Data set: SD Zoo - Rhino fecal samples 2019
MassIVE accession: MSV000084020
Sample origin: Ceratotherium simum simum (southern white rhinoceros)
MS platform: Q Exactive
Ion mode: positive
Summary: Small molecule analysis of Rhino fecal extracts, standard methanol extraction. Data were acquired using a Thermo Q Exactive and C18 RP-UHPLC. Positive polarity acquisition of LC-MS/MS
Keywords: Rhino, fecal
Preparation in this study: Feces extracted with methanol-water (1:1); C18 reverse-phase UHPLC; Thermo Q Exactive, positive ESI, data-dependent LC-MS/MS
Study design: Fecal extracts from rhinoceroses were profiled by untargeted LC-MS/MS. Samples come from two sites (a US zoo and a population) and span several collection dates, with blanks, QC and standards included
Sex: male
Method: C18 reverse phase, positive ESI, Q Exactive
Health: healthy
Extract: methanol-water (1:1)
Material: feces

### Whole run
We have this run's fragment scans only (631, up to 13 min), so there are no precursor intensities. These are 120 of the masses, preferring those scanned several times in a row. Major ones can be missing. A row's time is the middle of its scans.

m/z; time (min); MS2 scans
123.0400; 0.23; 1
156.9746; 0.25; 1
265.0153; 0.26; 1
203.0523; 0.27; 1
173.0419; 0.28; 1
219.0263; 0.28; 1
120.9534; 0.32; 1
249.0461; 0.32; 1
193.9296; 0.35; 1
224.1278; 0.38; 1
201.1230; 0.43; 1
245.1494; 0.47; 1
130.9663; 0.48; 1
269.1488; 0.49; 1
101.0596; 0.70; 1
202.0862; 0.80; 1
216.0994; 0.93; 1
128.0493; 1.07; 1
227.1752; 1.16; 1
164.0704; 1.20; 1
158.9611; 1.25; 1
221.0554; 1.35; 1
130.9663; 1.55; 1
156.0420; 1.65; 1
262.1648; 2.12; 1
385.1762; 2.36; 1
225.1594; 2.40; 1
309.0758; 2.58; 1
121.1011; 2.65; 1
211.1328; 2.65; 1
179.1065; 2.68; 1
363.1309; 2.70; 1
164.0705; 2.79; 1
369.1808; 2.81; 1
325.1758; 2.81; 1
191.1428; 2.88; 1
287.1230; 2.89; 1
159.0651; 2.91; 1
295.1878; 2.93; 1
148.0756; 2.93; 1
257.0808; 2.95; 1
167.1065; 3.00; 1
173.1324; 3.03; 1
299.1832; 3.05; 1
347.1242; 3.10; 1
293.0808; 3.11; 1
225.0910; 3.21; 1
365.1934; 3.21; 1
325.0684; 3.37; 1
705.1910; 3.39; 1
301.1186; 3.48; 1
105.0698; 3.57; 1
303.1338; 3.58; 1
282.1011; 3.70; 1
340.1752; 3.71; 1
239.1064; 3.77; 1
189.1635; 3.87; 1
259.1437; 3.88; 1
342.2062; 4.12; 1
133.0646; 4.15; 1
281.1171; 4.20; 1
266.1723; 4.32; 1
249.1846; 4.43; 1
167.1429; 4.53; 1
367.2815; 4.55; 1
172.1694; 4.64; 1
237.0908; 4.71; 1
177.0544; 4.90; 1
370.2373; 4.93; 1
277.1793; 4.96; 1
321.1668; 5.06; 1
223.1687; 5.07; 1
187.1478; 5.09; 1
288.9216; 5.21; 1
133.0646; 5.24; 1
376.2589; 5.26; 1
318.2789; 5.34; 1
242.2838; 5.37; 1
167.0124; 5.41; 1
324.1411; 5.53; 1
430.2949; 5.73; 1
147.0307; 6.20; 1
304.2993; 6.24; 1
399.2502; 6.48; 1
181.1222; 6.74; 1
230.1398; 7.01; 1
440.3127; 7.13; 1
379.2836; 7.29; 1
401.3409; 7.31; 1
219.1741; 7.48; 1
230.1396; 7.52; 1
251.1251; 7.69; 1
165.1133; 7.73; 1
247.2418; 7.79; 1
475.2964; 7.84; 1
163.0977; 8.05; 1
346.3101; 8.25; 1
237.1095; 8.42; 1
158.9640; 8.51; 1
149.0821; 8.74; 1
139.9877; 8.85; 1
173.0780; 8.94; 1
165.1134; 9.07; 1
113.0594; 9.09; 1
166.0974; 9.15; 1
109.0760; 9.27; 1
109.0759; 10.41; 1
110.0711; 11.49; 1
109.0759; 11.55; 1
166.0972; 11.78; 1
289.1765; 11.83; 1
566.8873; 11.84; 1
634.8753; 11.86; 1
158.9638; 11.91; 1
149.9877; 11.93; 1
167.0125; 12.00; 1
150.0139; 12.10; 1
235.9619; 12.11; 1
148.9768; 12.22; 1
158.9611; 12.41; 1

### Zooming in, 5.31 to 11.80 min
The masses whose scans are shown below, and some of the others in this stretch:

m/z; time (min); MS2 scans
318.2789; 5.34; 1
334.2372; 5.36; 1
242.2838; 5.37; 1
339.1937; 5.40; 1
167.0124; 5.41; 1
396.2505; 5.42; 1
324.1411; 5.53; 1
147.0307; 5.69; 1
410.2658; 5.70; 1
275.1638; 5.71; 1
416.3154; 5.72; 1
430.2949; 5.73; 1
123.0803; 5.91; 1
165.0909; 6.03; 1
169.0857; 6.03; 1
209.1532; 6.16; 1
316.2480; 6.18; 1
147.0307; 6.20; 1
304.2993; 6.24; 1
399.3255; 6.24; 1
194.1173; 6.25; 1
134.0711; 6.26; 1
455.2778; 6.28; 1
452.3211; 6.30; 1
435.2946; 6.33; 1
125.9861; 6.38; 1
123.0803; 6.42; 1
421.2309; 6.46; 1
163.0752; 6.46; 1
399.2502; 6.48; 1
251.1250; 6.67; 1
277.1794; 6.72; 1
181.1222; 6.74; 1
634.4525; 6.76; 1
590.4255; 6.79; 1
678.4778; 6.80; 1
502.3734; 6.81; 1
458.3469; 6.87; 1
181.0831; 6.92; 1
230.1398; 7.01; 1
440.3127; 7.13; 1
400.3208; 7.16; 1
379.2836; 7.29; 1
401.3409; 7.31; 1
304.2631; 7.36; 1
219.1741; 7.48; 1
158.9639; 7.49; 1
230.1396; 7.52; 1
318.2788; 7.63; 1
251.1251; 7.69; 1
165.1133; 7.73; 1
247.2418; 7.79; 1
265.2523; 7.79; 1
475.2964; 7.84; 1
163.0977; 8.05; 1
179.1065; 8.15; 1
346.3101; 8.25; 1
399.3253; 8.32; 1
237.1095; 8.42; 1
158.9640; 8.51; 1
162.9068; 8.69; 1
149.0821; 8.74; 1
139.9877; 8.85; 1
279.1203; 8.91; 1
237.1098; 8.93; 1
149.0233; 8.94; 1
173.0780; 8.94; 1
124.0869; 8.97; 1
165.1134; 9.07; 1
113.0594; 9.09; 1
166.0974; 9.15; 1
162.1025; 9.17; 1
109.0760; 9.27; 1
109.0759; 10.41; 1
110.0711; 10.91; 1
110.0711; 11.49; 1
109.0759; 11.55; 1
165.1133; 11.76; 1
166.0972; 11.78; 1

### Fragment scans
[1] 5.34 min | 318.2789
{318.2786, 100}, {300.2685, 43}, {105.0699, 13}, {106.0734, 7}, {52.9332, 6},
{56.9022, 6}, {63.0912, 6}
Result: Composition C21H36NO+; not identified further. (p = 0.98).
Annotated peaks: m/z 105.0699 C8H9+; m/z 300.2685 C21H34N+ (H2O lost); m/z 318.2786 C21H36NO+ (precursor)

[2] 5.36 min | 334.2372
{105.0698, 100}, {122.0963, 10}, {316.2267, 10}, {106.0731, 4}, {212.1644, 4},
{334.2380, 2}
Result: Likely formula C20H31NO3 ([M+H]+, ion C20H32NO3+). (p = 0.99).
Chance of each structure for C20H31NO3 [M+H]+: O=C(O)CCCCCCCCCCC(=O)NCCc1ccccc1 (in silico) (21%); other (79%)
Annotated peaks: m/z 105.0698 C8H9+; m/z 122.0963 C8H12N+; m/z 316.2267 C20H30NO2+ (H2O lost); m/z 334.2380 C20H32NO3+ (precursor)

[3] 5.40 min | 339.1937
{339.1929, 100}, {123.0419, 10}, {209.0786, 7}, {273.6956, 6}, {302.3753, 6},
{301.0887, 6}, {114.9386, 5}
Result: Ion formula probably C20H28NaO3+. Another ion of the same compound would help confirm this.

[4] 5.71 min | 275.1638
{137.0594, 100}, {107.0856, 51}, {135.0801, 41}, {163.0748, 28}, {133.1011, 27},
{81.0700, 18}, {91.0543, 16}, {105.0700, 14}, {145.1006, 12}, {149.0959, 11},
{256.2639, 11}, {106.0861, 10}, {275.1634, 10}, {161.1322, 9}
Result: Composition C17H23O3+; not identified further. (p = 1.00).
Annotated peaks: m/z 81.0700 C6H9+; m/z 91.0543 C7H7+; m/z 105.0700 C8H9+; m/z 107.0856 C8H11+; m/z 133.1011 C10H13+; m/z 135.0801 C9H11O+; m/z 137.0594 C8H9O2+; m/z 145.1006 C11H13+; m/z 149.0959 C10H13O+; m/z 161.1322 C12H17+; m/z 163.0748 C10H11O2+; m/z 275.1634 C17H23O3+ (precursor)

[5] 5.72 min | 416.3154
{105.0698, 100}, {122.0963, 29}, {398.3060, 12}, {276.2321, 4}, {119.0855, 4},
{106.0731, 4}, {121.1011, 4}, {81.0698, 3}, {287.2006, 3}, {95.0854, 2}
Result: Composition C26H42NO3+; not identified further. (p = 1.00).
Annotated peaks: m/z 105.0698 C8H9+; m/z 119.0855 C9H11+; m/z 122.0963 C8H12N+; m/z 276.2321 C18H30NO+; m/z 398.3060 C26H40NO2+ (H2O lost)

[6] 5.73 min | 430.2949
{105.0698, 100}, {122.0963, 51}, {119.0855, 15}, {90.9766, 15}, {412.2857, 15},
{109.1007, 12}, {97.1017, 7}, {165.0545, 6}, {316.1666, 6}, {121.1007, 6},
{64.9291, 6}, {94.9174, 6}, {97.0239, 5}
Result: Composition C26H40NO4+; not identified further. (p = 0.90).
Annotated peaks: m/z 97.1017 C7H13+; m/z 105.0698 C8H9+; m/z 109.1007 C8H13+; m/z 119.0855 C9H11+; m/z 121.1007 C9H13+; m/z 122.0963 C8H12N+; m/z 165.0545 C9H9O3+

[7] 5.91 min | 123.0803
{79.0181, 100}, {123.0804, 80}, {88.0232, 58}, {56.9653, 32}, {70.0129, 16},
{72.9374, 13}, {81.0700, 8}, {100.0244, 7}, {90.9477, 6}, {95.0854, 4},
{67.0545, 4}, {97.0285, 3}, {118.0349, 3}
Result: Likely formula C8H10O ([M+H]+, ion C8H11O+).

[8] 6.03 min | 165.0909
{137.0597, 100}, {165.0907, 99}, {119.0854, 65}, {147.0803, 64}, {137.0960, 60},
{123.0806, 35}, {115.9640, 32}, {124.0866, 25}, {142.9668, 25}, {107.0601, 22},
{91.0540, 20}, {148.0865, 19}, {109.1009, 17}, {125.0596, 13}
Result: Likely formula C10H12O2 ([M+H]+, ion C10H13O2+). (p = 0.79).
Chance of each structure for C10H12O2 [M+H]+: Thymoquinone, CC1=CC(=O)C(C(C)C)=CC1=O (26%); 3-methyl-6-propan-2-ylcyclohexa-3,5-diene-1,2-dione, CC1=CC=C(C(C)C)C(=O)C1=O (9%); 2-methyl-6-propan-2-ylcyclohexa-2,5-diene-1,4-dione, CC1=CC(=O)C=C(C(C)C)C1=O (7%); 2-ethylidene-4-propan-2-ylcyclopent-4-ene-1,3-dione, CC=C1C(=O)C=C(C(C)C)C1=O (5%); 2,6-dimethyl-2,3-dihydro-1-benzofuran-4-ol, Cc1cc(O)c2c(c1)OC(C)C2 (4%); other (49%)
Annotated peaks: m/z 91.0540 C7H7+ (C3H6O2 lost); m/z 109.1009 C8H13+ (C2O2 lost); m/z 119.0854 C9H11+ (CH2O2 lost); m/z 123.0806 C8H11O+ (C2H2O lost); m/z 125.0596 C7H9O2+ (C3H4 lost); m/z 137.0597 C8H9O2+ (C2H4 lost); m/z 137.0960 C9H13O+ (CO lost); m/z 147.0803 C10H11O+ (H2O lost); m/z 165.0907 C10H13O2+ (precursor)

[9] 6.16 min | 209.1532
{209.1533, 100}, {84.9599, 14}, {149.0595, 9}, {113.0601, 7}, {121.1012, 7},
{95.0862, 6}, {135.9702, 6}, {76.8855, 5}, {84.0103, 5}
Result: Ion formula probably C13H21O2+.

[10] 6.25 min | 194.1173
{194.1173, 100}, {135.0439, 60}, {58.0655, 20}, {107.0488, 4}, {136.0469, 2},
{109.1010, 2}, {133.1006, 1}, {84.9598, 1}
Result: Tentatively (4-carboxyphenyl)methyl-trimethylazanium, C[N+](C)(C)Cc1ccc(C(=O)O)cc1 (C11H16NO2, [M]+). (p = 0.57).
Chance of each structure for C11H16NO2 [M]+: (4-carboxyphenyl)methyl-trimethylazanium, C[N+](C)(C)Cc1ccc(C(=O)O)cc1 (57%); (3-carboxyphenyl)methyl-trimethylazanium, C[N+](C)(C)Cc1cccc(C(=O)O)c1 (6%); other (37%)
Annotated peaks: m/z 58.0655 C3H8N+; m/z 107.0488 C7H7O+ (C4H9NO lost); m/z 135.0439 C8H7O2+ (C3H9N lost); m/z 194.1173 C11H16NO2+ (precursor)

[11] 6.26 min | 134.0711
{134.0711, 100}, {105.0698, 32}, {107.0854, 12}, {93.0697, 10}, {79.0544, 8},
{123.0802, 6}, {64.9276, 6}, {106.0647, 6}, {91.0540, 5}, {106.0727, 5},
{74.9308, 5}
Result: Ion formula probably C7H8N3+. A better scan would help confirm this.

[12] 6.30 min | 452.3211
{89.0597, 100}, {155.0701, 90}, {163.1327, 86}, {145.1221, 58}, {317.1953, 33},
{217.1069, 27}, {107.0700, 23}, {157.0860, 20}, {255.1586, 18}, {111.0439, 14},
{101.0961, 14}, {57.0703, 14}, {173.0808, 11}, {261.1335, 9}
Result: Likely Bis[2-(2-butoxyethoxy)ethyl] hexandioate, CCCCOCCOCCOC(=O)CCCCC(=O)OCCOCCOCCCC (C22H42O8, [M+NH4]+). (p = 0.71).
Chance of each structure for C22H42O8 [M+NH4]+: Bis[2-(2-butoxyethoxy)ethyl] hexandioate, CCCCOCCOCCOC(=O)CCCCC(=O)OCCOCCOCCCC (71%); bis[2-(2-butoxyethoxy)ethyl] 2-propylpropanedioate, CCCCOCCOCCOC(=O)C(CCC)C(=O)OCCOCCOCCCC (3%); other (26%)
Annotated peaks: m/z 57.0703 C4H9+ (*CCCC); m/z 89.0597 C4H9O2+; m/z 101.0961 C6H13O+ (*CCOCCCC); m/z 107.0700 C4H11O3+; m/z 111.0439 C6H7O2+; m/z 145.1221 C8H17O2+ (*CCOCCOCCCC); m/z 155.0701 C8H11O3+; m/z 157.0860 C8H13O3+; m/z 163.1327 C8H19O3+ (*OCCOCCOCCCC); m/z 173.0808 C8H13O4+; m/z 217.1069 C10H17O5+

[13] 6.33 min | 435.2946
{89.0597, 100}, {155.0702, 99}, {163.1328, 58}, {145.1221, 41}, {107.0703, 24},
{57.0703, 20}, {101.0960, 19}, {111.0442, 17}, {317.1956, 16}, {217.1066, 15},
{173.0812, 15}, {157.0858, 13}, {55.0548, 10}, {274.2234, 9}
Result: Comes out with scan 12, and together they fit one molecule, C22H42O8, as [M+NH4]+ there and [M+H]+ here. Bis[2-(2-butoxyethoxy)ethyl] hexandioate, C22H42O8, [M+H]+, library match (level 2). SMILES CCCCOCCOCCOC(=O)CCCCC(=O)OCCOCCOCCCC.
Annotated peaks: m/z 55.0548 C4H7+; m/z 57.0703 C4H9+ (*CCCC); m/z 89.0597 C4H9O2+; m/z 101.0960 C6H13O+ (*CCOCCCC); m/z 107.0703 C4H11O3+; m/z 111.0442 C6H7O2+; m/z 145.1221 C8H17O2+ (*CCOCCOCCCC); m/z 155.0702 C8H11O3+; m/z 157.0858 C8H13O3+; m/z 163.1328 C8H19O3+ (*OCCOCCOCCCC); m/z 173.0812 C8H13O4+; m/z 217.1066 C10H17O5+; m/z 317.1956 C16H29O6+ (*CCOC(=O)CCCCC(=O)OCCOCCOCCCC)

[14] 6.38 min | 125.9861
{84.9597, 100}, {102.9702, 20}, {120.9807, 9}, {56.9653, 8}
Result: Likely calcium adduct ion: CaC3H4NO2+. (p = 0.65)

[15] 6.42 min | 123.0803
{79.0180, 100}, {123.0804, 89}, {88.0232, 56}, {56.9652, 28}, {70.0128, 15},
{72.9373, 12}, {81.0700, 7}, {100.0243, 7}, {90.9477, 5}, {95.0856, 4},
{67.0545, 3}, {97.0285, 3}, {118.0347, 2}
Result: Likely formula C8H10O ([M+H]+, ion C8H11O+).

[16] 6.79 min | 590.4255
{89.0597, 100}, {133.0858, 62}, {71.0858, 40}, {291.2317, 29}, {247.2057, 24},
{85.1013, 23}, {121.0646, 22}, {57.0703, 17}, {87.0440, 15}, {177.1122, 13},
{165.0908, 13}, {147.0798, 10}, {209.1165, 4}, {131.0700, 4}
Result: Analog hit: Nonoxynol-9 | CCCCCCCCCc1ccc(OCCOCCOCCOCCOCCOCCOCCOCCOCCO)cc1 | [M+NH4]+ | delta -44.0262 | -C2H4O. So [M+NH4]+ of C31H56O9.
Annotated peaks: m/z 57.0703 C4H9+; m/z 71.0858 C5H11+; m/z 85.1013 C6H13+; m/z 87.0440 C4H7O2+; m/z 121.0646 C8H9O+; m/z 131.0700 C6H11O3+; m/z 147.0798 C10H11O+; m/z 165.0908 C10H13O2+; m/z 209.1165 C12H17O3+; m/z 247.2057 C17H27O+; m/z 291.2317 C19H31O2+

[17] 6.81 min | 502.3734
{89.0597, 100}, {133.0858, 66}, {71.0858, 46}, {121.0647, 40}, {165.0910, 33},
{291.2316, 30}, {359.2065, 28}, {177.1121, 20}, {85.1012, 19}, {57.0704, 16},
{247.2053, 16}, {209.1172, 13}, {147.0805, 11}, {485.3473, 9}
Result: Composition C27H52NO7+; not identified further. (p = 1.00).
Annotated peaks: m/z 57.0704 C4H9+; m/z 71.0858 C5H11+; m/z 85.1012 C6H13+; m/z 121.0647 C8H9O+; m/z 147.0805 C10H11O+; m/z 165.0910 C10H13O2+; m/z 209.1172 C12H17O3+; m/z 247.2053 C17H27O+; m/z 359.2065 C18H31O7+; m/z 485.3473 C27H49O7+ (NH3 lost)

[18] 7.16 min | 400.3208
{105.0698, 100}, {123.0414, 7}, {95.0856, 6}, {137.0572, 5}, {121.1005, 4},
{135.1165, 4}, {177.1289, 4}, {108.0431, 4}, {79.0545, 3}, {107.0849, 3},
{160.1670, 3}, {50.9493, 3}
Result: Ion formula probably C26H42NO2+. (p = 0.90).
Annotated peaks: m/z 95.0856 C7H11+; m/z 105.0698 C8H9+; m/z 121.1005 C9H13+; m/z 135.1165 C10H15+

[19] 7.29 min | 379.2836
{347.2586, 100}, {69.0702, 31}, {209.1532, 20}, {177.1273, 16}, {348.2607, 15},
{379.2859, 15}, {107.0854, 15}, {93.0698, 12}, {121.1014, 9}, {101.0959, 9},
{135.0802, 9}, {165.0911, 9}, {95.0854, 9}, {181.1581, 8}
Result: Composition C23H39O4+; not identified further. (p = 0.99).
Annotated peaks: m/z 69.0702 C5H9+; m/z 93.0698 C7H9+; m/z 95.0854 C7H11+; m/z 101.0959 C6H13O+; m/z 107.0854 C8H11+; m/z 121.1014 C9H13+; m/z 135.0802 C9H11O+; m/z 165.0911 C10H13O2+; m/z 177.1273 C12H17O+; m/z 181.1581 C12H21O+; m/z 209.1532 C13H21O2+; m/z 347.2586 C22H35O3+ (CH4O lost); m/z 379.2859 C23H39O4+ (precursor)

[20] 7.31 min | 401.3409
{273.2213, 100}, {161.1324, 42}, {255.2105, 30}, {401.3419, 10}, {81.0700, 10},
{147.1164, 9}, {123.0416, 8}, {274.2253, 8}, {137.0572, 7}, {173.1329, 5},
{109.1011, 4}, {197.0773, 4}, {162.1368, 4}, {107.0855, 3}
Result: Composition C27H45O2+; not identified further. (p = 0.99).
Annotated peaks: m/z 81.0700 C6H9+; m/z 109.1011 C8H13+; m/z 147.1164 C11H15+; m/z 161.1324 C12H17+; m/z 173.1329 C13H17+; m/z 255.2105 C19H27+; m/z 273.2213 C19H29O+; m/z 401.3419 C27H45O2+ (precursor)

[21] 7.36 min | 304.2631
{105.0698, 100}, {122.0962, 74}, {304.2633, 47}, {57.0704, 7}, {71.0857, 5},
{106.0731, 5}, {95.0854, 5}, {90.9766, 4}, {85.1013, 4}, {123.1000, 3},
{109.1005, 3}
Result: Likely Phenylethylamide 303.3, CCCCCCCCCCCC(=O)NCCc1ccccc1 or a close isomer (C20H33NO, [M+H]+). (p = 0.78).
Annotated peaks: m/z 57.0704 C4H9+; m/z 71.0857 C5H11+; m/z 95.0854 C7H11+; m/z 105.0698 C8H9+; m/z 122.0962 C8H12N+; m/z 304.2633 C20H34NO+ (precursor)

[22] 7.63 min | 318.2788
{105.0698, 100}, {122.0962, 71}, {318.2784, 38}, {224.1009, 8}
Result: Composition C21H36NO+; not identified further. (p = 0.99).
Annotated peaks: m/z 105.0698 C8H9+; m/z 122.0962 C8H12N+; m/z 318.2784 C21H36NO+ (precursor)

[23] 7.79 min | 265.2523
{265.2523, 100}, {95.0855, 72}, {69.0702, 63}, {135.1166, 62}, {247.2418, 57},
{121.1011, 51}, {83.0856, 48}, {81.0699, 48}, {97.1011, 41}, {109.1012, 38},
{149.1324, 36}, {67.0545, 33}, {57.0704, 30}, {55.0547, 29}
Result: Composition C18H33O+; not identified further. (p = 1.00).
Annotated peaks: m/z 55.0547 C4H7+; m/z 57.0704 C4H9+; m/z 67.0545 C5H7+; m/z 69.0702 C5H9+; m/z 81.0699 C6H9+; m/z 83.0856 C6H11+; m/z 95.0855 C7H11+; m/z 97.1011 C7H13+; m/z 109.1012 C8H13+; m/z 121.1011 C9H13+; m/z 135.1166 C10H15+; m/z 149.1324 C11H17+; m/z 247.2418 C18H31+ (H2O lost); m/z 265.2523 C18H33O+ (precursor)

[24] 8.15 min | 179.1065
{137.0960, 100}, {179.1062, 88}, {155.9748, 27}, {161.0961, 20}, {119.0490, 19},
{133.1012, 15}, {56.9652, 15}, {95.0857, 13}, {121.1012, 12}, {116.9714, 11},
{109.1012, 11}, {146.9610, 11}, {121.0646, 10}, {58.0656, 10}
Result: Likely formula C11H14O2 ([M+H]+, ion C11H15O2+). (p = 0.85).
Annotated peaks: m/z 95.0857 C7H11+ (C4H4O2 lost); m/z 109.1012 C8H13+ (C3H2O2 lost); m/z 119.0490 C8H7O+ (C3H8O lost); m/z 121.0646 C8H9O+ (C3H6O lost); m/z 121.1012 C9H13+ (C2H2O2 lost); m/z 133.1012 C10H13+ (CH2O2 lost); m/z 137.0960 C9H13O+ (C2H2O lost); m/z 161.0961 C11H13O+ (H2O lost); m/z 179.1062 C11H15O2+ (precursor)

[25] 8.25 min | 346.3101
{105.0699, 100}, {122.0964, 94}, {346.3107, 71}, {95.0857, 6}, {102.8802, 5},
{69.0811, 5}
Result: Likely formula C23H39NO ([M+H]+, ion C23H40NO+). (p = 0.98). Likely class: Fatty Acyls.
Annotated peaks: m/z 95.0857 C7H11+; m/z 105.0699 C8H9+; m/z 122.0964 C8H12N+; m/z 346.3107 C23H40NO+ (precursor)

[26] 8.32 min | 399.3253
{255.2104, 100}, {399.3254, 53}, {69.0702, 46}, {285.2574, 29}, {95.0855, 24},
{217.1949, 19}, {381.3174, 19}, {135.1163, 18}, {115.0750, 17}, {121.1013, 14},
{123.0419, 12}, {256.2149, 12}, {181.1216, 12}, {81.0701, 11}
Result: Likely formula C27H42O2 ([M+H]+, ion C27H43O2+). (p = 0.81).
Annotated peaks: m/z 69.0702 C5H9+; m/z 81.0701 C6H9+; m/z 95.0855 C7H11+; m/z 115.0750 C6H11O2+; m/z 121.1013 C9H13+; m/z 135.1163 C10H15+; m/z 181.1216 C11H17O2+; m/z 217.1949 C16H25+; m/z 255.2104 C19H27+; m/z 285.2574 C21H33+; m/z 399.3254 C27H43O2+ (precursor)

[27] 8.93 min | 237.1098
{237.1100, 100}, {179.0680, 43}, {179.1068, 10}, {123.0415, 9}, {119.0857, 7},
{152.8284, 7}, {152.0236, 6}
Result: Composition C11H18NaO4+; not identified further. (p = 0.98).
Annotated peaks: m/z 119.0857 C9H11+; m/z 123.0415 C5H8NaO2+; m/z 179.0680 C8H12NaO3+ (C3H6O lost); m/z 179.1068 C11H15O2+; m/z 237.1100 C11H18NaO4+ (precursor)

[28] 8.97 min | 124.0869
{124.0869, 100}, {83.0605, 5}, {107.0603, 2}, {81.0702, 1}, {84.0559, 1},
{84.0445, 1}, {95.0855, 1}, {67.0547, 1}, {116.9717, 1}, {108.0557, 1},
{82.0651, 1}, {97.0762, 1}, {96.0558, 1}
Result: Composition C6H10N3+; not identified further. (p = 1.00). Likely class: Diazines.
Annotated peaks: m/z 67.0547 C5H7+ (CH3N3 lost); m/z 82.0651 C5H8N+ (CH2N2 lost); m/z 83.0605 C4H7N2+ (C2H3N lost); m/z 84.0559 C3H6N3+ (C3H4 lost); m/z 96.0558 C4H6N3+ (C2H4 lost); m/z 97.0762 C5H9N2+ (HCN lost); m/z 107.0603 C6H7N2+ (NH3 lost); m/z 108.0557 C5H6N3+ (CH4 lost); m/z 124.0869 C6H10N3+ (precursor)

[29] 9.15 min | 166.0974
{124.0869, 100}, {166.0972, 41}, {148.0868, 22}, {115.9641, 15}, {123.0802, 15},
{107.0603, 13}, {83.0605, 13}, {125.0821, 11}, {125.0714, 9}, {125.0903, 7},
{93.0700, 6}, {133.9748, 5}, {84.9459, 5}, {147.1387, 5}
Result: Likely formula C8H11N3O ([M+H]+, ion C8H12N3O+). (p = 0.92).
Annotated peaks: m/z 83.0605 C4H7N2+ (C4H5NO lost); m/z 93.0700 C7H9+ (CH3N3O lost); m/z 107.0603 C6H7N2+ (C2H5NO lost); m/z 124.0869 C6H10N3+ (C2H2O lost); m/z 125.0714 C6H9N2O+ (C2H3N lost); m/z 148.0868 C8H10N3+ (H2O lost); m/z 166.0972 C8H12N3O+ (precursor)

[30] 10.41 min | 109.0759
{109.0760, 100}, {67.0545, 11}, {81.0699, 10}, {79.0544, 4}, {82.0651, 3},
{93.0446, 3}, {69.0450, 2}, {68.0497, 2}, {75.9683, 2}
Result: Likely formula C6H8N2 ([M+H]+, ion C6H9N2+). (p = 0.99).
Chance of each structure for C6H8N2 [M+H]+: 2,6-dimethylpyrazine, Cc1cncc(C)n1 (14%); 2,5-dimethylpyrazine, Cc1cnc(C)cn1 (5%); other (81%)
Annotated peaks: m/z 67.0545 C5H7+ (CH2N2 lost); m/z 68.0497 C4H6N+ (C2H3N lost); m/z 69.0450 C3H5N2+ (C3H4 lost); m/z 82.0651 C5H8N+ (HCN lost); m/z 93.0446 C5H5N2+ (CH4 lost); m/z 109.0760 C6H9N2+ (precursor)

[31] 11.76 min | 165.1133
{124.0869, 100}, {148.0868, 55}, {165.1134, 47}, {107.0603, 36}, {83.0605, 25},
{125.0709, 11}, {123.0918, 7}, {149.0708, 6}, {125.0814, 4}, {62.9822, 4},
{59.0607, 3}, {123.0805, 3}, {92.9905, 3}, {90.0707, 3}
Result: Composition C8H13N4+; not identified further. (p = 1.00).
Annotated peaks: m/z 83.0605 C4H7N2+ (C4H6N2 lost); m/z 107.0603 C6H7N2+ (C2H6N2 lost); m/z 123.0918 C7H11N2+ (CH2N2 lost); m/z 124.0869 C6H10N3+ (C2H3N lost); m/z 125.0814 C5H9N4+ (C3H4 lost); m/z 148.0868 C8H10N3+ (NH3 lost); m/z 165.1134 C8H13N4+ (precursor)

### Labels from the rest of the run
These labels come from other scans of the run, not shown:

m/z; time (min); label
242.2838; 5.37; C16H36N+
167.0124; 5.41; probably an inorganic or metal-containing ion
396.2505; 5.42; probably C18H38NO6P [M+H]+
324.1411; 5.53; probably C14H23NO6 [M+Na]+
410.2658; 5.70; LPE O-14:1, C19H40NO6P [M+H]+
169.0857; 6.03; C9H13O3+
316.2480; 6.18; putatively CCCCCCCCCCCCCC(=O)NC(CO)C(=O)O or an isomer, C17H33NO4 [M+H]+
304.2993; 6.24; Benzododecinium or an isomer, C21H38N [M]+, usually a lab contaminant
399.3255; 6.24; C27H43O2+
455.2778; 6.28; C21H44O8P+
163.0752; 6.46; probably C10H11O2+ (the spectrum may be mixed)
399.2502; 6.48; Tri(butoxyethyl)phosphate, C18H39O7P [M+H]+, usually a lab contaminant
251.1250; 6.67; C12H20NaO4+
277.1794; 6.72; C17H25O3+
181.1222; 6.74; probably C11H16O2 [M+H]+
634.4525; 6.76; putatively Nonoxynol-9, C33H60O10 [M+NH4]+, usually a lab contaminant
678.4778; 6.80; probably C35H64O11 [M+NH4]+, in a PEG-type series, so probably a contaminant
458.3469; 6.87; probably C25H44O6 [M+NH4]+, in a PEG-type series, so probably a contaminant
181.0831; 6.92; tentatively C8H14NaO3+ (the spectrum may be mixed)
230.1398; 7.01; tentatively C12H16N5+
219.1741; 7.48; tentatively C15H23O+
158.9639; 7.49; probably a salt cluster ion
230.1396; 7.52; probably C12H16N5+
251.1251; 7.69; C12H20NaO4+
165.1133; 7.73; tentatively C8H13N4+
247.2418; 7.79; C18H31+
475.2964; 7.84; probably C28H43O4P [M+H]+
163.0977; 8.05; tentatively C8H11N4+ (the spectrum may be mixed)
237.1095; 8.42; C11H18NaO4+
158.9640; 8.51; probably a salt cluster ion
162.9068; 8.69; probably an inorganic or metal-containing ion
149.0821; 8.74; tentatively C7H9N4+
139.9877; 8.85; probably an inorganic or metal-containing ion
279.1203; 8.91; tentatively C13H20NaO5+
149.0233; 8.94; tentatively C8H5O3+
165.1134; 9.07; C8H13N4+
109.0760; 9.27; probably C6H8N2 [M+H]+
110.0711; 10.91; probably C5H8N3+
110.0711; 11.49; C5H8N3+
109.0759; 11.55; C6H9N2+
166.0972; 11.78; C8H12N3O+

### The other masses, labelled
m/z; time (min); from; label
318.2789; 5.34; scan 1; C21H36NO+
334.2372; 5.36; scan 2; probably C20H31NO3 [M+H]+
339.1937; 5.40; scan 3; tentatively C20H28NaO3+
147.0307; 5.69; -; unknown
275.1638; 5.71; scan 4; C17H23O3+
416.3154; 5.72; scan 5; C26H42NO3+
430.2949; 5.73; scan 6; C26H40NO4+
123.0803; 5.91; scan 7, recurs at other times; probably C8H10O [M+H]+ (perhaps background, or a peak's tail)
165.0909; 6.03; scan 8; probably C10H12O2 [M+H]+
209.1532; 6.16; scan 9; tentatively C13H21O2+
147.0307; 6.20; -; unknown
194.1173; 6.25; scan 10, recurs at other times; tentatively (4-carboxyphenyl)methyl-trimethylazanium, C11H16NO2 [M]+, usually a lab contaminant (perhaps background, or a peak's tail)
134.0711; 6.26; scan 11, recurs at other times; tentatively C7H8N3+ (perhaps background, or a peak's tail)
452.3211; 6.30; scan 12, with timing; probably [M+NH4]+ of the molecule that gives 435.2946 (putatively Bis[2-(2-butoxyethoxy)ethyl] hexandioate), usually a lab contaminant
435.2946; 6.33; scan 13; putatively Bis[2-(2-butoxyethoxy)ethyl] hexandioate, C22H42O8 [M+H]+, usually a lab contaminant
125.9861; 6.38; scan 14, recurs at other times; probably a calcium adduct ion (perhaps background, or a peak's tail)
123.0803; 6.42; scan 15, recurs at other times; probably C8H10O [M+H]+ (perhaps background, or a peak's tail)
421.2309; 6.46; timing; probably [M+Na]+ of the molecule that gives 399.2502 (Tri(butoxyethyl)phosphate), usually a lab contaminant
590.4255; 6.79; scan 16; probably C31H56O9 [M+NH4]+, in a PEG-type series, so probably a contaminant
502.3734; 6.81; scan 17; C27H52NO7+, in a PEG-type series, so probably a contaminant
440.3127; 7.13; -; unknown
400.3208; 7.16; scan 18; tentatively C26H42NO2+
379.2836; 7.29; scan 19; C23H39O4+
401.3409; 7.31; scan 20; C27H45O2+
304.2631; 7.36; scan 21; likely Phenylethylamide 303.3 or an isomer, C20H33NO [M+H]+
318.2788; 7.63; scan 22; C21H36NO+
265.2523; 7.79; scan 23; C18H33O+
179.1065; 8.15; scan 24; probably C11H14O2 [M+H]+
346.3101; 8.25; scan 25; probably C23H39NO [M+H]+
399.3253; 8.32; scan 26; probably C27H42O2 [M+H]+
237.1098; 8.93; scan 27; C11H18NaO4+
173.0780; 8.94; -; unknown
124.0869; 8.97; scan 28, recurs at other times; C6H10N3+ (perhaps background, or a peak's tail)
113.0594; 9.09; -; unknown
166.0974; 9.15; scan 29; probably C8H11N3O [M+H]+
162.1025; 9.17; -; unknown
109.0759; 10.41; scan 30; probably C6H8N2 [M+H]+
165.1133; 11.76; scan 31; C8H13N4+

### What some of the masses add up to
- At 6.33 min, 2 masses probably come from one molecule, putatively Bis[2-(2-butoxyethoxy)ethyl] hexandioate (C22H42O8), usually a lab contaminant: 435.2946 [M+H]+ and 452.3211 [M+NH4]+.
- At 6.48 min, 2 masses probably come from one molecule, Tri(butoxyethyl)phosphate (C18H39O7P), usually a lab contaminant: 399.2502 [M+H]+ and 421.2309 [M+Na]+.